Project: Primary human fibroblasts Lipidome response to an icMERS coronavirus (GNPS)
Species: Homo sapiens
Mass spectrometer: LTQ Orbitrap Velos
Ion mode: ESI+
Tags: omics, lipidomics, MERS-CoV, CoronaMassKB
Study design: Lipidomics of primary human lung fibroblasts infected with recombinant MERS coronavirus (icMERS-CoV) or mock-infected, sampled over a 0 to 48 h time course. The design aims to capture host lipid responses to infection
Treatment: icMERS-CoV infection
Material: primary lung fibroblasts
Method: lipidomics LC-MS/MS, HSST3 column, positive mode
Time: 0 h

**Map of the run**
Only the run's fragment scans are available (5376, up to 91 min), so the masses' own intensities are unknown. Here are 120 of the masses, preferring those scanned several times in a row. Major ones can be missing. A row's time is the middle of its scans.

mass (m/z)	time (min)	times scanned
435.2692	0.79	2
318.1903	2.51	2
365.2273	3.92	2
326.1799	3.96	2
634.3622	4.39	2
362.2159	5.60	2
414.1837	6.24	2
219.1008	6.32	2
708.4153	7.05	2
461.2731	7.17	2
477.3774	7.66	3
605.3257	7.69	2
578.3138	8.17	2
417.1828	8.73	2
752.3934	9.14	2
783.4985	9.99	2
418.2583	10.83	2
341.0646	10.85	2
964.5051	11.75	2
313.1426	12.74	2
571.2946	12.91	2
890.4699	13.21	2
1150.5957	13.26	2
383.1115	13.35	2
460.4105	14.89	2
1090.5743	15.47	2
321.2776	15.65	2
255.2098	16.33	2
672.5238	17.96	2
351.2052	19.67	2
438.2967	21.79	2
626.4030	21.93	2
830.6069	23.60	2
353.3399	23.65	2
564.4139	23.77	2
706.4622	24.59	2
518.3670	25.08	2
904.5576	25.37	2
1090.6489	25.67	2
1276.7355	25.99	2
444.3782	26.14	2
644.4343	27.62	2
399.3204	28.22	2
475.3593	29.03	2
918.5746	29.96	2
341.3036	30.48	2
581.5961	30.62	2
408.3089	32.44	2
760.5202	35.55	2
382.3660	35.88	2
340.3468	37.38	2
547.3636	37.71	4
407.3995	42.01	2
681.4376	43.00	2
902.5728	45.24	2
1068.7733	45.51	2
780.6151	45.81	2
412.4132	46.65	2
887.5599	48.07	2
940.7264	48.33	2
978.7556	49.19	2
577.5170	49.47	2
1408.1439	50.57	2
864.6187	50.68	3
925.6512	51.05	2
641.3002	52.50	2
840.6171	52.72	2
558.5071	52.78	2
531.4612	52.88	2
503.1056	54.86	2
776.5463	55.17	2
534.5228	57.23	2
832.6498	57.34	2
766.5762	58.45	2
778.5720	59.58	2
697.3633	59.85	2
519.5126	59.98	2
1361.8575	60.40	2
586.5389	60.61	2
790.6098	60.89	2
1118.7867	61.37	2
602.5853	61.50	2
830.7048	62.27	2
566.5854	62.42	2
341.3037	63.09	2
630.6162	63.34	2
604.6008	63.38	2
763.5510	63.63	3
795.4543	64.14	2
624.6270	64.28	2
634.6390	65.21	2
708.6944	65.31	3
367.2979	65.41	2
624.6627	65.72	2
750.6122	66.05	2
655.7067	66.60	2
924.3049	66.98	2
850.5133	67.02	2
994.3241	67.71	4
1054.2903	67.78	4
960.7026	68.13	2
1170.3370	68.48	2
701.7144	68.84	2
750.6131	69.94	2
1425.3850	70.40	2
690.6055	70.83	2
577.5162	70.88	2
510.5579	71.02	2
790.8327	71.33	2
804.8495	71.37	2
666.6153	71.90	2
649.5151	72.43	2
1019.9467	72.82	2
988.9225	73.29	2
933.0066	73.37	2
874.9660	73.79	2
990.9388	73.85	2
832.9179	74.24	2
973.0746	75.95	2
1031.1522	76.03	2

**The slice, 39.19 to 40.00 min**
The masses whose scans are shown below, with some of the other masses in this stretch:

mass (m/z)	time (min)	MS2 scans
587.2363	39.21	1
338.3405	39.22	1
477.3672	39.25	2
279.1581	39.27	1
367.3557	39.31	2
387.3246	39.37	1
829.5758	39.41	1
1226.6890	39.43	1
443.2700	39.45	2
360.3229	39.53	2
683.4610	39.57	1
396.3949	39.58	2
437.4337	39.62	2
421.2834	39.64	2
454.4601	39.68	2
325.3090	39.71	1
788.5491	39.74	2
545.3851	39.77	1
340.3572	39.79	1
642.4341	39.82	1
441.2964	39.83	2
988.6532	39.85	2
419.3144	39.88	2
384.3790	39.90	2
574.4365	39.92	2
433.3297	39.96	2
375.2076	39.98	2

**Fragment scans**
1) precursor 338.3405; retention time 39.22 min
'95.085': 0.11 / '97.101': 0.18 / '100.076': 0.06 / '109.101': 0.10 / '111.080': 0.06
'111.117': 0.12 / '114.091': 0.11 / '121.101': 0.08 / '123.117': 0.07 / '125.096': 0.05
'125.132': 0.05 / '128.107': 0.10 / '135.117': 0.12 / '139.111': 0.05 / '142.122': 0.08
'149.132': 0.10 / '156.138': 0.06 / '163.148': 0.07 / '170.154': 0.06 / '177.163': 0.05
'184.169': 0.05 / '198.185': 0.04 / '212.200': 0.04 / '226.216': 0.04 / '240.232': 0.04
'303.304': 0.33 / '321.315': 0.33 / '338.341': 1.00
Likely formula C22H43NO ([M+H]+, ion C22H44NO+).
Peak formulas, by exact mass: m/z 95.085 C7H11+ | m/z 97.101 C7H13+ | m/z 100.076 C5H10NO+ | m/z 109.101 C8H13+ | m/z 111.080 C7H11O+ | m/z 111.117 C8H15+ | m/z 114.091 C6H12NO+ | m/z 121.101 C9H13+ | m/z 123.117 C9H15+ | m/z 125.096 C8H13O+ | m/z 125.132 C9H17+ | m/z 128.107 C7H14NO+ | m/z 135.117 C10H15+ | m/z 139.111 C9H15O+ | m/z 142.122 C8H16NO+ | m/z 149.132 C11H17+ | m/z 156.138 C9H18NO+ | m/z 163.148 C12H19+ | m/z 170.154 C10H20NO+ | m/z 177.163 C13H21+ | m/z 184.169 C11H22NO+ | m/z 198.185 C12H24NO+ | m/z 212.200 C13H26NO+ | m/z 226.216 C14H28NO+ | m/z 240.232 C15H30NO+ | m/z 303.304 C22H39+ | m/z 321.315 C22H41O+ | m/z 338.341 C22H44NO+ (precursor)

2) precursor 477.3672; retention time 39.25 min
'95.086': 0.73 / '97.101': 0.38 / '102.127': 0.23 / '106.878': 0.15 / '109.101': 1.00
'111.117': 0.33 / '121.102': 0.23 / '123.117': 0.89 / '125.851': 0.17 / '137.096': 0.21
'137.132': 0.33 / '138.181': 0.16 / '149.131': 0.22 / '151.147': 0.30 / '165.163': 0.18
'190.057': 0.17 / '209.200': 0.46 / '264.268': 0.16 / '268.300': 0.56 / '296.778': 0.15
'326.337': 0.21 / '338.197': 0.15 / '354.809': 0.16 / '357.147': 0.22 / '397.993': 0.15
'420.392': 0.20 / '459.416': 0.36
Ranked ion formulas (unconfirmed): C28H49N2O4+ 0.55. Top candidate: [M+H]+ of C28H48N2O4. If C28H49N2O4+: fragment formulas: 268.300 C18H38N+, 264.268 C18H34N+, 209.200 C13H25N2+, 165.163 C12H21+, 151.147 C11H19+, 137.132 C10H17+, 137.096 C9H13O+, 123.117 C9H15+, 121.102 C9H13+, 111.117 C8H15+, 109.101 C8H13+, 102.127 C6H16N+, 97.101 C7H13+, 95.086 C7H11+. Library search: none.

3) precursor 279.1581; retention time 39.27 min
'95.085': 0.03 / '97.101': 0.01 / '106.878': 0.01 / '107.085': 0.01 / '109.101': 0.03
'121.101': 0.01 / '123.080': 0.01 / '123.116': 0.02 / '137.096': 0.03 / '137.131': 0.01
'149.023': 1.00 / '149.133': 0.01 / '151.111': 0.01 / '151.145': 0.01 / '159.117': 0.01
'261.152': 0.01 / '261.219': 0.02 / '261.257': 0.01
Level 3: C16H22O4 | [M+H]+ | Dibutyl phthalate or isomer | c1ccc(C(=O)OCCCC)c(C(=O)OCCCC)c1.
Peak formulas, by exact mass: m/z 95.085 C7H11+ | m/z 109.101 C8H13+ | m/z 121.101 C9H13+ | m/z 123.080 C8H11O+ | m/z 123.116 C9H15+ | m/z 137.096 C9H13O+ | m/z 137.131 C10H17+ | m/z 149.023 C8H5O3+

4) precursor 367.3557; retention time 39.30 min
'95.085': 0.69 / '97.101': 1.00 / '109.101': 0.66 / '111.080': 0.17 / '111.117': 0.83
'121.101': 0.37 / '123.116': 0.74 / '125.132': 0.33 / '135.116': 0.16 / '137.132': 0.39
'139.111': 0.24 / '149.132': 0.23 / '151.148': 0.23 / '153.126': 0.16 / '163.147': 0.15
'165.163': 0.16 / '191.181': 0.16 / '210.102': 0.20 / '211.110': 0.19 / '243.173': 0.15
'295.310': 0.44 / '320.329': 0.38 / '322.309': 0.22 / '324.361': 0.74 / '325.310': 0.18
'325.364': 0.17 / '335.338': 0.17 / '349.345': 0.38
Composition C24H47O2+; not identified further.
Peak formulas, by exact mass: m/z 95.085 C7H11+ | m/z 97.101 C7H13+ | m/z 109.101 C8H13+ | m/z 111.080 C7H11O+ | m/z 111.117 C8H15+ | m/z 121.101 C9H13+ | m/z 123.116 C9H15+ | m/z 125.132 C9H17+ | m/z 135.116 C10H15+ | m/z 137.132 C10H17+ | m/z 139.111 C9H15O+ | m/z 149.132 C11H17+ | m/z 151.148 C11H19+ | m/z 163.147 C12H19+ | m/z 165.163 C12H21+ | m/z 325.310 C21H41O2+ | m/z 349.345 C24H45O+

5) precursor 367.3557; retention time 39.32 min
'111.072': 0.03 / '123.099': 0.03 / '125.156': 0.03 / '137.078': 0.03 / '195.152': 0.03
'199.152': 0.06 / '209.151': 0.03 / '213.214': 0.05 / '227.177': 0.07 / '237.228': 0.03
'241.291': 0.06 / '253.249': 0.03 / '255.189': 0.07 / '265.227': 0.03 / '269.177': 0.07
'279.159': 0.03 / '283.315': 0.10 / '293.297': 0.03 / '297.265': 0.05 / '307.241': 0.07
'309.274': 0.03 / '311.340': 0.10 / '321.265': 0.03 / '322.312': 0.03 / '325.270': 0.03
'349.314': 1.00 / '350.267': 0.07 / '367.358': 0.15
Composition C24H47O2+; not identified further. This scan alone may not settle the call. Some main peaks are unassigned, so the spectrum may be mixed.

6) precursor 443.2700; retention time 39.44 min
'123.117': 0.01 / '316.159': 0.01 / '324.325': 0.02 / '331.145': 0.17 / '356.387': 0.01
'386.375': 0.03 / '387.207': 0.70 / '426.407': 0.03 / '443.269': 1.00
Ranked ion formulas (unconfirmed): C28H40ClO2+ 0.13. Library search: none.

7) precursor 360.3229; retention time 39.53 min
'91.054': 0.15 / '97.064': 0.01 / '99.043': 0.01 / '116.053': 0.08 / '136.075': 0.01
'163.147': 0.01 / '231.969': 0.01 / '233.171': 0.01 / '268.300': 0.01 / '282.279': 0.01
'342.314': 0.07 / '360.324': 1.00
Tentative composition C24H42NO+.
Peak formulas, by exact mass: m/z 91.054 C7H7+ | m/z 136.075 C8H10NO+ | m/z 282.279 C18H36NO+ | m/z 342.314 C24H40N+ | m/z 360.324 C24H42NO+ (precursor)

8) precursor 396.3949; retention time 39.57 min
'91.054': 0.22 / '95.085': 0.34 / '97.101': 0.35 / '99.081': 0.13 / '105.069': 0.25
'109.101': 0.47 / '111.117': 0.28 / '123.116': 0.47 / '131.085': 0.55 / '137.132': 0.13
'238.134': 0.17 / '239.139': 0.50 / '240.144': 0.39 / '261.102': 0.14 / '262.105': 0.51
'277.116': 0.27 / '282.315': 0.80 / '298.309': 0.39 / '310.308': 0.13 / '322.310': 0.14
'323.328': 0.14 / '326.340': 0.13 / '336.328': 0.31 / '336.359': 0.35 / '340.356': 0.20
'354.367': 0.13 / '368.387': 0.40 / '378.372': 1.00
Small ions: 137.132 C10H17+, 131.085 C10H11+, 123.116 C9H15+, 111.117 C8H15+, 109.101 C8H13+, 105.069 C8H9+, 99.081 C6H11O+, 97.101 C7H13+, 95.085 C7H11+, 91.054 C7H7+. Possible markers: 91.054 (benzyl or tropylium). No formula scored well. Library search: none.

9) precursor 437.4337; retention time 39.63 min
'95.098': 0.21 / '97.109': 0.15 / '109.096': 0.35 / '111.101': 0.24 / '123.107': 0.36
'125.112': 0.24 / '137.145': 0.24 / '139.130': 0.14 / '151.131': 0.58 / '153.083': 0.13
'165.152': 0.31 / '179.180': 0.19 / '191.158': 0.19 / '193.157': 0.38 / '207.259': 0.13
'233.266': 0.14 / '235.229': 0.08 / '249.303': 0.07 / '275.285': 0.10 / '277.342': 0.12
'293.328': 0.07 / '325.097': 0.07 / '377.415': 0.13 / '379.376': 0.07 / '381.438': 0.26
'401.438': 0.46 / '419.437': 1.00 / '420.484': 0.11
Composition C29H57O2+; not identified further. This scan alone may not settle the call. Some main peaks are unassigned, so the spectrum may be mixed.

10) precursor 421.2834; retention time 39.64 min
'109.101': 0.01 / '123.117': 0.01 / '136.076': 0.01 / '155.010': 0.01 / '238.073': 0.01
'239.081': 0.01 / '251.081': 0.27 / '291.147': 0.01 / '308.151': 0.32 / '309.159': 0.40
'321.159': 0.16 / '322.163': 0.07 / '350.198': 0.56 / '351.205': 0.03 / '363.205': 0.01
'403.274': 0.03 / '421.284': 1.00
Likely formula C27H36N2O2 ([M+H]+, ion C27H37N2O2+).
Possible structures for C27H36N2O2 [M+H]+ (probability): CCCCCCCCNc1ccc(NCCCCC)c2c1C(=O)c1ccccc1C2=O (in silico), p=0.14 | 1-(2-ethylhexylamino)-4-(pentylamino)anthracene-9,10-dione, CCCCCNc1ccc(NCC(CC)CCCC)c2c1C(=O)c1ccccc1C2=O, p=0.06 | CCCCC(CC)CNc1ccc(NCCC(C)C)c2c1C(=O)c1ccccc1C2=O, p=0.04 | other, p=0.76
Peak formulas, by exact mass: m/z 251.081 C15H11N2O2+ | m/z 308.151 C19H20N2O2+• | m/z 309.159 C19H21N2O2+ | m/z 321.159 C20H21N2O2+ | m/z 350.198 C22H26N2O2+• | m/z 351.205 C22H27N2O2+ | m/z 403.274 C27H35N2O+ | m/z 421.284 C27H37N2O2+ (precursor)

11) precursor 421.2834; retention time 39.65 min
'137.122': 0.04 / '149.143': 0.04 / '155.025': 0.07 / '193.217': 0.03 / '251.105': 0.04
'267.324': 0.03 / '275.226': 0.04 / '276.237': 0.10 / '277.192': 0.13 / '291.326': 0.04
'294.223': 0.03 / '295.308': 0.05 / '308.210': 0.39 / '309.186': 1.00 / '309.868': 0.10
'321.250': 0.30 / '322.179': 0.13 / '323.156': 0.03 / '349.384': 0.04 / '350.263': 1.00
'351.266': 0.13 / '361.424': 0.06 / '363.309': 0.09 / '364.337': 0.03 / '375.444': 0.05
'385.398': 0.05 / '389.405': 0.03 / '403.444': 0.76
Composition C27H37N2O2+; not identified further. This scan alone may not settle the call.

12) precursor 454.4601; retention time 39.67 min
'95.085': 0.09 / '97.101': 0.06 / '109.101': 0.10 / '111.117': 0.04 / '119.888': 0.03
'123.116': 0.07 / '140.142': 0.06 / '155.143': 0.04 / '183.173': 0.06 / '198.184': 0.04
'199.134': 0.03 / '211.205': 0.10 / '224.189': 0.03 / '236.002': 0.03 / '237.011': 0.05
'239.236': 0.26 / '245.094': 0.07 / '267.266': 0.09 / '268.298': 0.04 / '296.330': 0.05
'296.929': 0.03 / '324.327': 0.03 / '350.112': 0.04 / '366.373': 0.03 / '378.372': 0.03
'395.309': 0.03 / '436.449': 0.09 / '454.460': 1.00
Likely formula C29H59NO2 ([M+H]+, ion C29H60NO2+).
Peak formulas, by exact mass: m/z 95.085 C7H11+ | m/z 97.101 C7H13+ | m/z 109.101 C8H13+ | m/z 111.117 C8H15+ | m/z 123.116 C9H15+ | m/z 140.142 C9H18N+ | m/z 155.143 C10H19O+ | m/z 183.173 C12H23O+ | m/z 198.184 C12H24NO+ | m/z 211.205 C14H27O+ | m/z 239.236 C16H31O+ | m/z 267.266 C18H35O+ | m/z 296.330 C20H42N+ | m/z 324.327 C21H42NO+ | m/z 366.373 C24H48NO+ | m/z 436.449 C29H58NO+ | m/z 454.460 C29H60NO2+ (precursor)

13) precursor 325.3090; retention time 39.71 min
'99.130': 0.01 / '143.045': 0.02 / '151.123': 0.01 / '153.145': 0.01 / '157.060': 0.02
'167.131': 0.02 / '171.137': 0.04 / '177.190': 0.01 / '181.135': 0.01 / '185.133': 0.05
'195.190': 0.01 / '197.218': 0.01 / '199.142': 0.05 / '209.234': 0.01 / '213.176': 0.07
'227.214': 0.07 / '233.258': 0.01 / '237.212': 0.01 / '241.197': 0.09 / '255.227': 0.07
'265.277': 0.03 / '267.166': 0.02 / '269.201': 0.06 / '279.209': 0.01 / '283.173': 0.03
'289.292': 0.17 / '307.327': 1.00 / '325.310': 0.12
Composition C21H41O2+; not identified further. This scan alone may not settle the call. Some main peaks are unassigned, so the spectrum may be mixed.

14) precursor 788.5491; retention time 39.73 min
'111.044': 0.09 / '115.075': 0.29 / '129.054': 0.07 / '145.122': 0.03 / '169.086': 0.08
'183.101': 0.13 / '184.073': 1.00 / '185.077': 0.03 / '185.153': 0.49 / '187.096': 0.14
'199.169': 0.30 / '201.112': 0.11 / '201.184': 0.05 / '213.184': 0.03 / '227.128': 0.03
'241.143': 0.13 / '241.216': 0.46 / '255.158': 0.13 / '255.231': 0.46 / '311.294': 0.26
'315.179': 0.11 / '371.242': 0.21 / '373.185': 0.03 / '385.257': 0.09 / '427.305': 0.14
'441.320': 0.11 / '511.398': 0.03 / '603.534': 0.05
Small ions: 129.054 C6H9O3+, 115.075 C6H11O2+, 111.044 C6H7O2+. No formula scored well. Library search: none.

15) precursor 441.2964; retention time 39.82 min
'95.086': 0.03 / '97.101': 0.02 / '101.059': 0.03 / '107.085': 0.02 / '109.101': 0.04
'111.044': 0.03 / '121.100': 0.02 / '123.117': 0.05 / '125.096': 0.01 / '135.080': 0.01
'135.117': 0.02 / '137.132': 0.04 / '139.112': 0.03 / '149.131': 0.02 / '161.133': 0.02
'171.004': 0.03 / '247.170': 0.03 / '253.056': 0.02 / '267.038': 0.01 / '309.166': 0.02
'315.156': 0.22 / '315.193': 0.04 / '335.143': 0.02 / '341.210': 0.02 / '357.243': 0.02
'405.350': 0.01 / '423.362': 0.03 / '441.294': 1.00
Small ions: 161.133 C12H17+, 139.112 C9H15O+, 137.132 C10H17+, 135.080 C9H11O+, 125.096 C8H13O+, 123.117 C9H15+, 121.100 C9H13+, 111.044 C6H7O2+, 109.101 C8H13+, 107.085 C8H11+, 101.059 C5H9O2+, 97.101 C7H13+, 95.086 C7H11+. No formula scored well. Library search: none.

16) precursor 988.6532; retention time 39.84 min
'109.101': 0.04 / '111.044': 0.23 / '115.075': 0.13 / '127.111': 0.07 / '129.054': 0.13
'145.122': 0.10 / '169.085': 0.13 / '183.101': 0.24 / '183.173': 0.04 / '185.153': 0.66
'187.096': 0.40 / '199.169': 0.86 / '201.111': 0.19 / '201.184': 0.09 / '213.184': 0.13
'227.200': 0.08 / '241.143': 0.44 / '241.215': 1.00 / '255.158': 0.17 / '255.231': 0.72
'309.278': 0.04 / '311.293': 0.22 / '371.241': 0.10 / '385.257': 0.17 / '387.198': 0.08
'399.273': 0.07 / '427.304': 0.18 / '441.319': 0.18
Small ions: 129.054 C6H9O3+, 127.111 C8H15O+, 115.075 C6H11O2+, 111.044 C6H7O2+. No formula scored well. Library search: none.

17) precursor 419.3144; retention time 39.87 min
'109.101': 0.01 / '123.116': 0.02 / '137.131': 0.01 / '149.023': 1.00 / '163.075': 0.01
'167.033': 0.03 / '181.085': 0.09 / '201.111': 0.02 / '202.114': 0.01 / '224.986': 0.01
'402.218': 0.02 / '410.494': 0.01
Composition C26H43O4+; not identified further.
Peak formulas, by exact mass: m/z 149.023 C8H5O3+ | m/z 181.085 C10H13O3+

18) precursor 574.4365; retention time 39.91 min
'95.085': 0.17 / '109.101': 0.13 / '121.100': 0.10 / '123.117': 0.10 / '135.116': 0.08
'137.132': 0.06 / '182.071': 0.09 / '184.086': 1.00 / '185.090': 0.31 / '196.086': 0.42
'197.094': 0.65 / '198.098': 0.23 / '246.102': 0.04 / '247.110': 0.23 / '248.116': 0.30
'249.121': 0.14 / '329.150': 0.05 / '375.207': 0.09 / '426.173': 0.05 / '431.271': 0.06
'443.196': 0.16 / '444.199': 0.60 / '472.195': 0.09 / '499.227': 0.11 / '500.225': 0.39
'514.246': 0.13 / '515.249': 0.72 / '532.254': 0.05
Small ions: 137.132 C10H17+, 135.116 C10H15+, 123.117 C9H15+, 121.100 C9H13+, 109.101 C8H13+, 95.085 C7H11+. No formula scored well. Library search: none.

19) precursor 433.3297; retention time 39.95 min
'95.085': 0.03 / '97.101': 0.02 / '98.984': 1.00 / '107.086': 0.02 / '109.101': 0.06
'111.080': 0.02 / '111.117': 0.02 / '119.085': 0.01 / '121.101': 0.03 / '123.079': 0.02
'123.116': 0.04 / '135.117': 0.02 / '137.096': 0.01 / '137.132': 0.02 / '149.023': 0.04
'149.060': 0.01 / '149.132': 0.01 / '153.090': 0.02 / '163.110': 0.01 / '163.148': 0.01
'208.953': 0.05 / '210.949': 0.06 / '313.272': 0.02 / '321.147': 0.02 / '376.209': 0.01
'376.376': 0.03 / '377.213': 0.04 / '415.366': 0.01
Tentative composition C27H45O4+. This scan alone may not settle the call. Some main peaks are unassigned, so the spectrum may be mixed.

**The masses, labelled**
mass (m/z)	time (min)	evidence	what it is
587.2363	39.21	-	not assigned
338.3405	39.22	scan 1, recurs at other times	probably C22H43NO [M+H]+ (perhaps background, or a peak's tail)
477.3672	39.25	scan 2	not assigned
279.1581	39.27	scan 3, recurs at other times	tentatively Dibutyl phthalate or an isomer, C16H22O4 [M+H]+, usually a lab contaminant (perhaps background, or a peak's tail)
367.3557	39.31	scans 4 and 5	C24H47O2+
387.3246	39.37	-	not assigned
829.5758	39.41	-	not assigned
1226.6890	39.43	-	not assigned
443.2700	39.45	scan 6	not assigned
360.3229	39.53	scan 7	tentatively C24H42NO+
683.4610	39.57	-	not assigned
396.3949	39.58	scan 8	not assigned
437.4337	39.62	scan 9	probably C29H57O2+ (the spectrum may be mixed)
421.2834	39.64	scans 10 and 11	probably C27H36N2O2 [M+H]+
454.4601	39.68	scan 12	probably C29H59NO2 [M+H]+
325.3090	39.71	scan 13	probably C21H41O2+ (the spectrum may be mixed)
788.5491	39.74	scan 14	not assigned
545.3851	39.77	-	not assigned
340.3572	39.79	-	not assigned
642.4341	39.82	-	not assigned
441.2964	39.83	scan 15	not assigned
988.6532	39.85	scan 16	not assigned
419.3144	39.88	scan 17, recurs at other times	C26H43O4+ (perhaps background, or a peak's tail)
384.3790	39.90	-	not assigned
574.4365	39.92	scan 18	not assigned
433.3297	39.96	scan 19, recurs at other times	tentatively C27H45O4+ (the spectrum may be mixed) (perhaps background, or a peak's tail)
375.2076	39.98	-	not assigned